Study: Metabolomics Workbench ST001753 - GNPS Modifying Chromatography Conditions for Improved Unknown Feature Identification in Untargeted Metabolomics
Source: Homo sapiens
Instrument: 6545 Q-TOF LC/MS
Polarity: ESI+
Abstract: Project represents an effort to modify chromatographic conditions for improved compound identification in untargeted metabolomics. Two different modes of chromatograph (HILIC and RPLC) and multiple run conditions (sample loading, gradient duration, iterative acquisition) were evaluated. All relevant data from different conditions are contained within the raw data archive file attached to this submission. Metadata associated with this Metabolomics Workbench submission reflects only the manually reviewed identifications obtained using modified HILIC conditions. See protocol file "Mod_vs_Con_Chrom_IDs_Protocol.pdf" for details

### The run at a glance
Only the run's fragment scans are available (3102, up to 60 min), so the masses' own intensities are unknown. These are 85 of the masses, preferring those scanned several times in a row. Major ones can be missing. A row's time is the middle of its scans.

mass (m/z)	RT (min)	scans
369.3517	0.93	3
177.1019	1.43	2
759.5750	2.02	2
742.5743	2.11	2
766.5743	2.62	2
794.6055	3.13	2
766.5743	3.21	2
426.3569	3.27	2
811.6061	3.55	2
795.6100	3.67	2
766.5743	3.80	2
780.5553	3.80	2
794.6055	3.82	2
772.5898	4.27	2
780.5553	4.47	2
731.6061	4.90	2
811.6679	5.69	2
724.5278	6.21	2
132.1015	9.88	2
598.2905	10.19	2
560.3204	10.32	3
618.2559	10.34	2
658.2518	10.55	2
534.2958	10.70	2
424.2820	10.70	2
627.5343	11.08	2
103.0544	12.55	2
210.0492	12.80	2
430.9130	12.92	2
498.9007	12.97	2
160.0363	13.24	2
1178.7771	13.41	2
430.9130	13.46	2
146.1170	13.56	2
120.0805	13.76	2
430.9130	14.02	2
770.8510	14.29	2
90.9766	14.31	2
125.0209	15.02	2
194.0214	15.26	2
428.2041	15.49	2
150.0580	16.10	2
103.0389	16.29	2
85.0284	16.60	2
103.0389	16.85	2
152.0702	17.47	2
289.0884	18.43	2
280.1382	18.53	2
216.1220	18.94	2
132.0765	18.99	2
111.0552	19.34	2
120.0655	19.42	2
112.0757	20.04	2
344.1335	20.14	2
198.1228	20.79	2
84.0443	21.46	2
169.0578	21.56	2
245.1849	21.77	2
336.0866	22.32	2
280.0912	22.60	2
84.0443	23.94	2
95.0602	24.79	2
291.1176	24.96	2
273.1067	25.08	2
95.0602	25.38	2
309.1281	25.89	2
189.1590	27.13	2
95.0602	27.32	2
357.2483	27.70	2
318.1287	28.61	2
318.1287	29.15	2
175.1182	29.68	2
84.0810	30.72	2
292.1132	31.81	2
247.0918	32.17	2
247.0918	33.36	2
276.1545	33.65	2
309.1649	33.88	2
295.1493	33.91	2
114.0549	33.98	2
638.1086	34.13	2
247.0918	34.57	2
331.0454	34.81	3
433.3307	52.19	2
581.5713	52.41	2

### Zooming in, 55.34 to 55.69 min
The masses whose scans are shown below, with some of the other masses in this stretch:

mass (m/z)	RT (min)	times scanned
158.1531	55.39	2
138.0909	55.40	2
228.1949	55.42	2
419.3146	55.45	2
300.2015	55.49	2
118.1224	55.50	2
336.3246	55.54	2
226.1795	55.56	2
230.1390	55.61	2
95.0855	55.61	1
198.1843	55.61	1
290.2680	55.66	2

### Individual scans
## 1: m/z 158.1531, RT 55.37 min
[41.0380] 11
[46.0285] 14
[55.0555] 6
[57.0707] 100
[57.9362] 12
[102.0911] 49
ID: Fragment formulas: 102.0911 C5H12NO+, 57.0707 C4H9+, 46.0285 CH4NO+. C9H20NO+; most likely C9H19NO as [M+H]+. No structure assigned. (p = 0.97)

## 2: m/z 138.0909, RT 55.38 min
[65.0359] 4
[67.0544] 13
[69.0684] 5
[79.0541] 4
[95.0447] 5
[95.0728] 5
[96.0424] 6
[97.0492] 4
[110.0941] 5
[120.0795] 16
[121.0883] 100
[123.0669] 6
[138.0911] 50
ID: Assigned ions: 120.0795 C8H10N+, 79.0541 C6H7+, 69.0684 C5H9+, 67.0544 C5H7+. Ion formula C8H12NO+; adduct and structure open. (p = 1.00).
Possible structures (probability): 9% 2,4,6-Trimethylpyridine 1-oxide, Cc1cc(C)[n+]([O-])c(C)c1 as [M+H]+ | 5% 1-hydroxy-2,4,5-trimethylpyridin-1-ium, Cc1cc(C)[n+](O)cc1C as [M]+ | 5% 1-hydroxy-3,4,5-trimethylpyridin-1-ium, Cc1c[n+](O)cc(C)c1C as [M]+ | 81% none of these

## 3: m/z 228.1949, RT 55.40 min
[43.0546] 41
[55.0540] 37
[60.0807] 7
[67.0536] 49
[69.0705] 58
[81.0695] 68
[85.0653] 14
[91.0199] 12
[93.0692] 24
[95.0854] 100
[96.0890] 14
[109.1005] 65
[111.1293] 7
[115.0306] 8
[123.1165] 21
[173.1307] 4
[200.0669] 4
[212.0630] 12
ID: Assigned ions: 95.0854 C7H11+, 81.0695 C6H9+. Ion formula C13H26NO2+; adduct and structure open. (p = 1.00) Likely class: Fatty Acyls.

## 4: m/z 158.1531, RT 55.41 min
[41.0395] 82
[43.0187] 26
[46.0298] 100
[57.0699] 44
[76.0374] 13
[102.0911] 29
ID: C9H20NO+; most likely C9H19NO as [M+H]+. No structure assigned. (p = 0.97) Likely class: Carboxylic acids and derivatives.

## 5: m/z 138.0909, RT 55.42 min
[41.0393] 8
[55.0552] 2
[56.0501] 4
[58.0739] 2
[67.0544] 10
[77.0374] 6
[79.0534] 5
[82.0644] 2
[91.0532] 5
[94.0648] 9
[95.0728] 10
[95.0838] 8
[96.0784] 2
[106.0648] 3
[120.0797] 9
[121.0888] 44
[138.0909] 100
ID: C8H12NO+; most likely C8H11NO as [M+H]+. No structure assigned. (p = 0.72).
Possible structures (probability): 25% 2,4,6-Trimethylpyridine 1-oxide, Cc1cc(C)[n+]([O-])c(C)c1 as [M+H]+ | 13% 1-hydroxy-2,4,5-trimethylpyridin-1-ium, Cc1cc(C)[n+](O)cc1C as [M]+ | 9% 1-hydroxy-2,3,6-trimethylpyridin-1-ium, Cc1ccc(C)[n+](O)c1C as [M]+ | 7% 1-hydroxy-2,3,4-trimethylpyridin-1-ium, Cc1cc[n+](O)c(C)c1C as [M]+ | 4% 2,3,5-trimethyl-1-oxidopyridin-1-ium, Cc1cc(C)c(C)[n+]([O-])c1 as [M+H]+ | 42% none of these

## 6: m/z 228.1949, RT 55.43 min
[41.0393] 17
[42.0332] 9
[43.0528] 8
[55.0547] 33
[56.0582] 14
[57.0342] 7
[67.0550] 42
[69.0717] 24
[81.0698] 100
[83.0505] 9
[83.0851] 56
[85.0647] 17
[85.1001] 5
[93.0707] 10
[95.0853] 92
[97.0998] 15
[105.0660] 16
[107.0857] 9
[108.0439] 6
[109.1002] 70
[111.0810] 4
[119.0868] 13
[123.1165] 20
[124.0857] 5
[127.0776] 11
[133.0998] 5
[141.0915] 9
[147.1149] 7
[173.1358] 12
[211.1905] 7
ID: Ion formula C13H26NO2+; adduct and structure open. (p = 1.00)

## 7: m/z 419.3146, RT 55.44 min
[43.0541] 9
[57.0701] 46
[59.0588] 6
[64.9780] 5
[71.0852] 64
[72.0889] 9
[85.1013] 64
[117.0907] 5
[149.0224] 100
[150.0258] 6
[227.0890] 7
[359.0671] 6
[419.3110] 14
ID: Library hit: Bis(3,5,5-trimethylhexyl) phthalate; C26H42O4; [M+H]+; CC(CCOC(=O)c1ccccc1C(=O)OCCC(C)CC(C)(C)C)CC(C)(C)C. Stereochemistry is not determined.

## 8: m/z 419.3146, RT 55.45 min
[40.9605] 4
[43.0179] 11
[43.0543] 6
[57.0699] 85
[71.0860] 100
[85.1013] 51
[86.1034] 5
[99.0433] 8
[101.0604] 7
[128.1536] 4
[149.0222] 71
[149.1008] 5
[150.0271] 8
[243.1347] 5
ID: C26H42O4, seen as [M+H]+. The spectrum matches Bis(3,5,5-trimethylhexyl) phthalate, CC(CCOC(=O)c1ccccc1C(=O)OCCC(C)CC(C)(C)C)CC(C)(C)C (MSI level 2). Regioisomers cannot be ruled out by MS2.

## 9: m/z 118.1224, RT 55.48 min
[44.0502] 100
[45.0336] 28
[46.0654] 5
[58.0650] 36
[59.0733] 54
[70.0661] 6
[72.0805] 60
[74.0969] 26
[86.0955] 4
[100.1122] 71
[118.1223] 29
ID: Neutral formula C6H15NO ([M+H]+); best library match N,N-Diethylethanolamine, SMILES CCN(CC)CCO.

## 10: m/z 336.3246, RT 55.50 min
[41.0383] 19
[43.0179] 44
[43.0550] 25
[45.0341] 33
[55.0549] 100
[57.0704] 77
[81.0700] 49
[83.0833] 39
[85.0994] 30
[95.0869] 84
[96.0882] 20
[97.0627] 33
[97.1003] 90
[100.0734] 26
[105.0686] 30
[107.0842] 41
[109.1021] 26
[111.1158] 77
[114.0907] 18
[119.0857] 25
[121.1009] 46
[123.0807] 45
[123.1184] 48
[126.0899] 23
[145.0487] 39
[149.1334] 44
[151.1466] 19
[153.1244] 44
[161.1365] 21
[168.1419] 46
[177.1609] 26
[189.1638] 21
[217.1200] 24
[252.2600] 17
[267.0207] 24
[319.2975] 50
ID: Best ion formula, uncertain: C22H42NO+. (p = 0.80)

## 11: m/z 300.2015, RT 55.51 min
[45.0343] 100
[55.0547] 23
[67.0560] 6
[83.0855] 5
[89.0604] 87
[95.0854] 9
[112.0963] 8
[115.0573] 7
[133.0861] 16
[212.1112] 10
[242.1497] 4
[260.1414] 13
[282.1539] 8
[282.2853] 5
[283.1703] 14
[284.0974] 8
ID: [M+NH4]+ of C12H26O7, probably Hexaethylene glycol, OCCOCCOCCOCCOCCOCCO. (p = 0.86).
Possible structures for C12H26O7 [M+NH4]+ (probability): 86% Hexaethylene glycol, OCCOCCOCCOCCOCCOCCO | 14% none of these

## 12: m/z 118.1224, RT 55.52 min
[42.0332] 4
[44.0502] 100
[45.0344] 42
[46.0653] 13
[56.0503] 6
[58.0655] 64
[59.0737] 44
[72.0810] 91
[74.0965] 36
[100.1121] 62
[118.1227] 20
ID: [M+H]+, C6H15NO, OCCN(CC)CC, N,N-Diethylethanolamine [level 2]

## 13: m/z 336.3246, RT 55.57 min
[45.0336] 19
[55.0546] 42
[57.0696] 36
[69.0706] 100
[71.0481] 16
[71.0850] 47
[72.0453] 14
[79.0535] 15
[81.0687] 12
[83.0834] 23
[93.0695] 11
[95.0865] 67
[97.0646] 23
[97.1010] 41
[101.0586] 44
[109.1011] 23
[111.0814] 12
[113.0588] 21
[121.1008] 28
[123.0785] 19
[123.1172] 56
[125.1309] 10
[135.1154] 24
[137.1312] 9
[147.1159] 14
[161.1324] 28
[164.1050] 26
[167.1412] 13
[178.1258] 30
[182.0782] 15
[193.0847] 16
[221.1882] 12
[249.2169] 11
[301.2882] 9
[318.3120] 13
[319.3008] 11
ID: Best ion formula, uncertain: C22H42NO+. A better scan would help confirm this. (p = 0.76)

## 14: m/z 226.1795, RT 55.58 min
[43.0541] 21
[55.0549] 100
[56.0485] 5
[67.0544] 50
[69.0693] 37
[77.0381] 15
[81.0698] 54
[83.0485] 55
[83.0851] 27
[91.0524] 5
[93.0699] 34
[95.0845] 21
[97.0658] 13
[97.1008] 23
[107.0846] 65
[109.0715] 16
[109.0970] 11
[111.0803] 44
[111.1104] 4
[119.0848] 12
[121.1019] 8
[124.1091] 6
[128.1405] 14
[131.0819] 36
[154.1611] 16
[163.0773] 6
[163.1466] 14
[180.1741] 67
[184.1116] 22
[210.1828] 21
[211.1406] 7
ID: Assigned product ions: 180.1741 C12H22N+, 107.0846 C8H11+, 55.0549 C4H7+. Best ion formula, uncertain: C13H24NO2+. (p = 0.88)

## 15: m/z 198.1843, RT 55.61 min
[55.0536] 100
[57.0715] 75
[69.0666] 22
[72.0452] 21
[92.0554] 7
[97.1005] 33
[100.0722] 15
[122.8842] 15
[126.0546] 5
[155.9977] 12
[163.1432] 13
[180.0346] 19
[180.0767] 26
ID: C12H24NO+; most likely C12H23NO as [M+H]+. No structure assigned.

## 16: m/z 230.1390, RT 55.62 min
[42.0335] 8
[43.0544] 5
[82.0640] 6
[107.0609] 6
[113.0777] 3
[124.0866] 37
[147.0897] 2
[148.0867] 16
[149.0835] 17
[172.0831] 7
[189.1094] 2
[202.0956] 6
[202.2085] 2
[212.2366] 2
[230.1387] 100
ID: Ion formula C12H16N5+; adduct and structure open. (p = 1.00) Likely class: Diazines.

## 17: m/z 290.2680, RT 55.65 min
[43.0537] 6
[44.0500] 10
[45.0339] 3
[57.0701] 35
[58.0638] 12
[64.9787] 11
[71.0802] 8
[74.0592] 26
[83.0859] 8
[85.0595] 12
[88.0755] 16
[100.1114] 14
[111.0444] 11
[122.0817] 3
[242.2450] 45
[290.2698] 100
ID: Best ion formula, uncertain: C16H36NO3+. (p = 0.82) Likely class: Organonitrogen compounds.

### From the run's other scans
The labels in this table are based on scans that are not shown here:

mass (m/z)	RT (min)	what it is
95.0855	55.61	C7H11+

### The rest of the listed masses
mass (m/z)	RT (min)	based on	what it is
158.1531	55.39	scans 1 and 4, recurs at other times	probably C9H19NO [M+H]+ (perhaps background, or a peak's tail)
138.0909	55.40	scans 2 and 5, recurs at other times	probably C8H11NO [M+H]+ (perhaps background, or a peak's tail)
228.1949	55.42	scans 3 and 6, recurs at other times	C13H26NO2+ (perhaps background, or a peak's tail)
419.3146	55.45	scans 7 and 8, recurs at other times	putatively Bis(3,5,5-trimethylhexyl) phthalate or an isomer, C26H42O4 [M+H]+, usually a lab contaminant (perhaps background, or a peak's tail)
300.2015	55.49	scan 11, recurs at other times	likely Hexaethylene glycol, C12H26O7 [M+NH4]+, usually a lab contaminant (perhaps background, or a peak's tail)
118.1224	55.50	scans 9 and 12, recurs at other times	putatively N,N-Diethylethanolamine, C6H15NO [M+H]+, usually a lab contaminant (perhaps background, or a peak's tail)
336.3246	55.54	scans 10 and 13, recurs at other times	tentatively C22H42NO+ (perhaps background, or a peak's tail)
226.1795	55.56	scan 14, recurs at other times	tentatively C13H24NO2+ (perhaps background, or a peak's tail)
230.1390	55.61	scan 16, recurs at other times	C12H16N5+ (perhaps background, or a peak's tail)
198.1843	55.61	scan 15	probably C12H23NO [M+H]+
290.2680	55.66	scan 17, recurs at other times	tentatively C16H36NO3+ (perhaps background, or a peak's tail)